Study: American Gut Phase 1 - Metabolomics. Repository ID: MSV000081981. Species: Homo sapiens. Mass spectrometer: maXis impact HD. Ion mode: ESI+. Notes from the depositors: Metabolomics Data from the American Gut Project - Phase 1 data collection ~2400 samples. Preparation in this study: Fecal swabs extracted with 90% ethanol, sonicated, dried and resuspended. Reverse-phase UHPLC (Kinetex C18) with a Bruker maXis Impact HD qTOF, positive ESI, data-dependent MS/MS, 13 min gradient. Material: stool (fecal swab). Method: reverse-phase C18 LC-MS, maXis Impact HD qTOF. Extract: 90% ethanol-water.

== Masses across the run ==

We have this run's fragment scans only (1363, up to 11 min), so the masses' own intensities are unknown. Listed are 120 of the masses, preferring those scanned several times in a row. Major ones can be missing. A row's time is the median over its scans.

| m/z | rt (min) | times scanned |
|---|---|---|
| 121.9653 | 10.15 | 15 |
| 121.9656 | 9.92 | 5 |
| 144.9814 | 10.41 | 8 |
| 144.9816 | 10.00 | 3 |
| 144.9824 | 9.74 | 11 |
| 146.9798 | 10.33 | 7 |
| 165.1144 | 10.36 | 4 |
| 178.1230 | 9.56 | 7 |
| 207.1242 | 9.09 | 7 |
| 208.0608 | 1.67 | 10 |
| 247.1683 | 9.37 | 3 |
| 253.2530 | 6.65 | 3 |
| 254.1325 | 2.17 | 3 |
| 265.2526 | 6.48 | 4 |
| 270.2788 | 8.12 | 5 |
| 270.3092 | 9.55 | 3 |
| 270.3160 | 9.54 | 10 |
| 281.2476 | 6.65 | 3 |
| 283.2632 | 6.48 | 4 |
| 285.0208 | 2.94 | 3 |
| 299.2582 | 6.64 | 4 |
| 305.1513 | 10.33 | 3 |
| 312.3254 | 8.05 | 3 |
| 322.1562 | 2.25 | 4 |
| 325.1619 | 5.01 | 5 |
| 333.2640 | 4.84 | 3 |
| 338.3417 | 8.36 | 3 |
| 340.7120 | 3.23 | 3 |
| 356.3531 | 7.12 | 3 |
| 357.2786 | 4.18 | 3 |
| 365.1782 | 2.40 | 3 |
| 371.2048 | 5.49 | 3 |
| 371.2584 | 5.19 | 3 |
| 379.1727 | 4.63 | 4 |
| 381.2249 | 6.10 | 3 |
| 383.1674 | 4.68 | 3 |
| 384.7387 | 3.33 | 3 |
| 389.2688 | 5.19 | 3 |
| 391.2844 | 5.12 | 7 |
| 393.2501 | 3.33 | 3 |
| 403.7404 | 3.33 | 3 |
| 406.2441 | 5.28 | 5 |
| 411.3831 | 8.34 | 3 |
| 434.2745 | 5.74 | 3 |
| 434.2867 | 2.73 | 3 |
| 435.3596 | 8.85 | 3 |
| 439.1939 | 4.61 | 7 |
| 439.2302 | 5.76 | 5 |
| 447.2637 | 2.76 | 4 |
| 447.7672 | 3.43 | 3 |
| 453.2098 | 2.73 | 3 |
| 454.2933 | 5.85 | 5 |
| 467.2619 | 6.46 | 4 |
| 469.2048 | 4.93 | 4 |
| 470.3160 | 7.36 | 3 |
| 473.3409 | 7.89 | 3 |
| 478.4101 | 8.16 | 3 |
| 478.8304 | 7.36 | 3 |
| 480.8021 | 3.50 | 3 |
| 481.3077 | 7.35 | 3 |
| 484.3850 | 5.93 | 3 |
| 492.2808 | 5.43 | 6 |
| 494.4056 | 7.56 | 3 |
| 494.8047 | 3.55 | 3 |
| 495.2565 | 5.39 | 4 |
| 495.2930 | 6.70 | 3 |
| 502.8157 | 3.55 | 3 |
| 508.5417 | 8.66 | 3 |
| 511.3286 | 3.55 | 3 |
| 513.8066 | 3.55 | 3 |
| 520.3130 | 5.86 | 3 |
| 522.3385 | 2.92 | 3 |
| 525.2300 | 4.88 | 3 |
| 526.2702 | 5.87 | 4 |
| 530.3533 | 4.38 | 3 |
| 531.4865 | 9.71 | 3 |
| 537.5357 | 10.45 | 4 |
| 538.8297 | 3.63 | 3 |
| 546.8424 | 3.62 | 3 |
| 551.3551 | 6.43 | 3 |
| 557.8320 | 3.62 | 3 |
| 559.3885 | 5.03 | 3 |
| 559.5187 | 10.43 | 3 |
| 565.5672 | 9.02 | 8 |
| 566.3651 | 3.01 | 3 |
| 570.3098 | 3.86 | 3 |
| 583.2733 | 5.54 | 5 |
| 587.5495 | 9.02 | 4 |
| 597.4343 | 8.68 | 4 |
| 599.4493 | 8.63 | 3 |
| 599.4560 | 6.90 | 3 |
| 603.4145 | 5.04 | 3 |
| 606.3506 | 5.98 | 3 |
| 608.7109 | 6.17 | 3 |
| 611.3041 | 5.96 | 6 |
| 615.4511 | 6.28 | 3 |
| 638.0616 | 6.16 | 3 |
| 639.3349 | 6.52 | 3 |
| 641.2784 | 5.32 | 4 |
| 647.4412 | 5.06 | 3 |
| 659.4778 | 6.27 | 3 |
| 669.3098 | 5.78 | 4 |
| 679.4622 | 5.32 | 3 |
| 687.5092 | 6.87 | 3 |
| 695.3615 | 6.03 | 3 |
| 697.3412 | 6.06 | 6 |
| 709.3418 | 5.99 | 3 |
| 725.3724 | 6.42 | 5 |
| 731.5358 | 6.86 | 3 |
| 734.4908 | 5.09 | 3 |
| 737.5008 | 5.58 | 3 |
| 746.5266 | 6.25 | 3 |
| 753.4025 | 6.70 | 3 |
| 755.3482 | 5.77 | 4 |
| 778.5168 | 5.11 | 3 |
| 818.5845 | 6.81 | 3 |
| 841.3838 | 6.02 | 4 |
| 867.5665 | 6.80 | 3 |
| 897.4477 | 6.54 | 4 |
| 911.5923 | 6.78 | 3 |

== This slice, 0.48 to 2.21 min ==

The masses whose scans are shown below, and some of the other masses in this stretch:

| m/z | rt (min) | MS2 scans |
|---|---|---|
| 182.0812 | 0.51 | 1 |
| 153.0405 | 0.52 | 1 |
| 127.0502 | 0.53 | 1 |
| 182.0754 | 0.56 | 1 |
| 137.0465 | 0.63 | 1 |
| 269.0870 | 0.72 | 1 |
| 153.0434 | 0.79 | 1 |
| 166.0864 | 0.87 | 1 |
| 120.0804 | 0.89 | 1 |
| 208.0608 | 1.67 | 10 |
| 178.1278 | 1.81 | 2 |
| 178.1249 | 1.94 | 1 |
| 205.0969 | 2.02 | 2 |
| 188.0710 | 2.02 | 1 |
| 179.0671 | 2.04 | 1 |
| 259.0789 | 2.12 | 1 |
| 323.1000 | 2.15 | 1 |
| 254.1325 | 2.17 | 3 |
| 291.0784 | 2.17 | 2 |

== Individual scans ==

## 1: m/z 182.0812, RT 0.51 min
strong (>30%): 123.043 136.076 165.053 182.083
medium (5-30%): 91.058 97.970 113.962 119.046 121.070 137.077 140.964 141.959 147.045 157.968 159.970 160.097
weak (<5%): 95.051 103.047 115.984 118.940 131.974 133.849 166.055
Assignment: Precursor loses NH3 to 165.053, CH2O2 to 136.076.

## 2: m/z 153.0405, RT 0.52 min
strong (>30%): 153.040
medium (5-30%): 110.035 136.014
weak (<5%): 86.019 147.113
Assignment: [M+H]+ of C5H4N4O2; a weak lead is Oxypurinol, O=c1nc2[nH][nH]cc-2c(=O)[nH]1 or something close to it.
Fragment ions:
  m/z 153.040 C5H5N4O2+ precursor
  m/z 110.035 C4H4N3O+ (HNCO lost)
Chance of each structure for C5H4N4O2 [M+H]+:
  0.48 Oxypurinol, O=c1nc2[nH][nH]cc-2c(=O)[nH]1
  0.52 other

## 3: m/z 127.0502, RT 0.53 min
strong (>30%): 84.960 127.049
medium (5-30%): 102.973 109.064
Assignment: Ion formula probably C5H7N2O2+. A better scan would help confirm this.

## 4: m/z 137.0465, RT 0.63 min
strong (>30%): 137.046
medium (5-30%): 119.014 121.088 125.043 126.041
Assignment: Ion formula probably C5H5N4O+. A better scan would help confirm this.

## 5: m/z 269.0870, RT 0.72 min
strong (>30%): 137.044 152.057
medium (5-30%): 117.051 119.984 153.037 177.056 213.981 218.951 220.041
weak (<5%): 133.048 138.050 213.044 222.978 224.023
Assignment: C10H13N4O5+; most likely C10H12N4O5 as [M+H]+. No structure assigned.
Fragment ions:
  m/z 152.057 C7H8N2O2+•
  m/z 137.044 C4H9O5+
Chance of each structure for C10H12N4O5 [M+H]+:
  0.39 Allopurinol riboside, OCC1OC(n2ncc3c(O)ncnc32)C(O)C1O
  0.07 Inosine, O=c1nc[nH]c2c1ncn2C1OC(CO)C(O)C1O
  0.54 other

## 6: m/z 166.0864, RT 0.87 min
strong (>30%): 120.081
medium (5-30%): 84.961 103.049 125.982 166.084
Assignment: Best structure, with high confidence: Phenylalanine, NC(Cc1ccccc1)C(=O)O (C9H11NO2, [M+H]+). A better scan would help confirm this.
Fragment ions:
  m/z 166.084 C9H12NO2+ precursor
  m/z 120.081 C8H10N+ phenylalanine immonium
Chance of each structure for C9H11NO2 [M+H]+:
  0.91 Phenylalanine, NC(Cc1ccccc1)C(=O)O
  0.09 other

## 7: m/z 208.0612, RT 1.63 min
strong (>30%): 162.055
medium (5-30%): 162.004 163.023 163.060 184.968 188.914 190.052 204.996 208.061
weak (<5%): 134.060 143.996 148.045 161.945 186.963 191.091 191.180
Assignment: C10H10NO4+; most likely C10H9NO4 as [M+H]+. No structure assigned. A better scan would help confirm this.
Fragment ions:
  m/z 208.061 C10H10NO4+ precursor
  m/z 162.055 C9H8NO2+ (CH2O2 lost)
  m/z 134.060 C8H8NO+ (C2H2O3 lost)
Chance of each structure for C10H9NO4 [M+H]+:
  0.10 2-(6-hydroxy-2-oxo-1,3-dihydroindol-3-yl)acetic acid, O=C(O)CC1C(=O)Nc2cc(O)ccc21
  0.05 2-(7-hydroxy-2-oxo-1,3-dihydroindol-3-yl)acetic acid, O=C(O)CC1C(=O)Nc2c(O)cccc21
  0.04 2-(5-hydroxy-2-oxo-1,3-dihydroindol-3-yl)acetic acid, O=C(O)CC1C(=O)Nc2ccc(O)cc21 (in silico)
  0.81 other

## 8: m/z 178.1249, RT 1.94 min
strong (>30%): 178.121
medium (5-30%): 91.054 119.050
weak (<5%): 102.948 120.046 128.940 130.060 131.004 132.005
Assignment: Ion formula probably C11H16NO+.

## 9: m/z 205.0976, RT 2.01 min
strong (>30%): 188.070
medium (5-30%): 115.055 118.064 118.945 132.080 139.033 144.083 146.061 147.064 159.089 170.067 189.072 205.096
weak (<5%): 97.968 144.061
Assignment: Likely Tryptophan, NC(Cc1c[nH]c2ccccc12)C(=O)O (C11H12N2O2, [M+H]+). A better scan would help confirm this.
Fragment ions:
  m/z 205.096 C11H13N2O2+ precursor
  m/z 188.070 C11H10NO2+ (NH3 lost)
  m/z 146.061 C9H8NO+ (C2H5NO lost)
  m/z 132.080 C9H10N+ (*Cc1c[nH]c2ccccc12)
Chance of each structure for C11H12N2O2 [M+H]+:
  0.84 Tryptophan, NC(Cc1c[nH]c2ccccc12)C(=O)O
  0.16 other

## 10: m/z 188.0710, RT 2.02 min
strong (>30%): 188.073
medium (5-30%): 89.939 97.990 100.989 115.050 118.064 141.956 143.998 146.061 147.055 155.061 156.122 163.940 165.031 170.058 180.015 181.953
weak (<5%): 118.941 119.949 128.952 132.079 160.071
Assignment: Comes out with scan 9, and together they fit one molecule, C11H12N2O2, as [M+H]+ there and [M+H-NH3]+ here. From this scan alone: Precursor loses C2H2O to 146.061. Small ions: 118.064 C8H8N+.

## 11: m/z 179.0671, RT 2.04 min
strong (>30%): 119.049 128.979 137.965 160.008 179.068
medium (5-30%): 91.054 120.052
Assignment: Ion formula probably C8H12NaO3+. A better scan would help confirm this.

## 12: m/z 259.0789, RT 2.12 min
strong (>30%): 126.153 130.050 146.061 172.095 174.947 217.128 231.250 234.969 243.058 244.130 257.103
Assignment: Ion formula probably C8H15N6S2+. A better scan would help confirm this. Some main peaks are unassigned, so the spectrum may be mixed.

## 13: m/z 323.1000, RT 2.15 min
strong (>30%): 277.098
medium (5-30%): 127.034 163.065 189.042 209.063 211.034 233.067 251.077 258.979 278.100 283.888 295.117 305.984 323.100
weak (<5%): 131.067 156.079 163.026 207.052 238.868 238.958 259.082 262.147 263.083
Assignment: Reads as metal adduct ion.

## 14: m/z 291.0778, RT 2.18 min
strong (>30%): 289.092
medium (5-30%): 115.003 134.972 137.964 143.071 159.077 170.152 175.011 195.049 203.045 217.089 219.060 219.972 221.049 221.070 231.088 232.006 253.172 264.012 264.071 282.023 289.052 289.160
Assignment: No annotation.

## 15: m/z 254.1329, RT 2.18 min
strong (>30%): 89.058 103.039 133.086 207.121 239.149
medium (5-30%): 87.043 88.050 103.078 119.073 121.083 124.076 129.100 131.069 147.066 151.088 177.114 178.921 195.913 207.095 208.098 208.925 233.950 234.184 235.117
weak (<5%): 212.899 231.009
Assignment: Reads as magnesium adduct ion (MgC8H21N3O3Na+).

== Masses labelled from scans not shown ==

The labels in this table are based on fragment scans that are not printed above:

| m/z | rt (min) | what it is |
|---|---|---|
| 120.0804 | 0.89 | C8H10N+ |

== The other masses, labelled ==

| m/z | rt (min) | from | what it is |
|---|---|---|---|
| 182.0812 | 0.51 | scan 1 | not assigned |
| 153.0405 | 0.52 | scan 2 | tentatively Oxypurinol or an isomer, C5H4N4O2 [M+H]+ |
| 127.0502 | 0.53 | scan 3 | tentatively C5H7N2O2+ |
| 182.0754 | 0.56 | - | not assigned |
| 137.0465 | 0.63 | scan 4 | tentatively C5H5N4O+ |
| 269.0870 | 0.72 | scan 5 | probably C10H12N4O5 [M+H]+ |
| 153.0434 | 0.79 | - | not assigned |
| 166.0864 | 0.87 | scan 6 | likely Phenylalanine, C9H11NO2 [M+H]+ |
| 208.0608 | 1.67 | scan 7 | probably C10H9NO4 [M+H]+ |
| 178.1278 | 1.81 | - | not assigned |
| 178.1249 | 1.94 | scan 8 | tentatively C11H16NO+ |
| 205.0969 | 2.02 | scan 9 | likely Tryptophan, C11H12N2O2 [M+H]+ |
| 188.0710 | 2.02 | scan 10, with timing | probably [M+H-NH3]+ of the molecule that gives 205.0969 (likely Tryptophan) |
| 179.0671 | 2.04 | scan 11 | tentatively C8H12NaO3+ |
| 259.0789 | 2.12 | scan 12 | tentatively C8H15N6S2+ (the spectrum may be mixed) |
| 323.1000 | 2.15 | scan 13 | probably a metal adduct ion |
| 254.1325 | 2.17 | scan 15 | probably a magnesium adduct ion, in a PEG-type series, so probably a contaminant |
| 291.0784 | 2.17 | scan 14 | not assigned |

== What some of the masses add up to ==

- At 2.02 min, 2 masses probably come from one molecule, likely Tryptophan (C11H12N2O2): 205.0969 [M+H]+ and 188.0710 [M+H-NH3]+.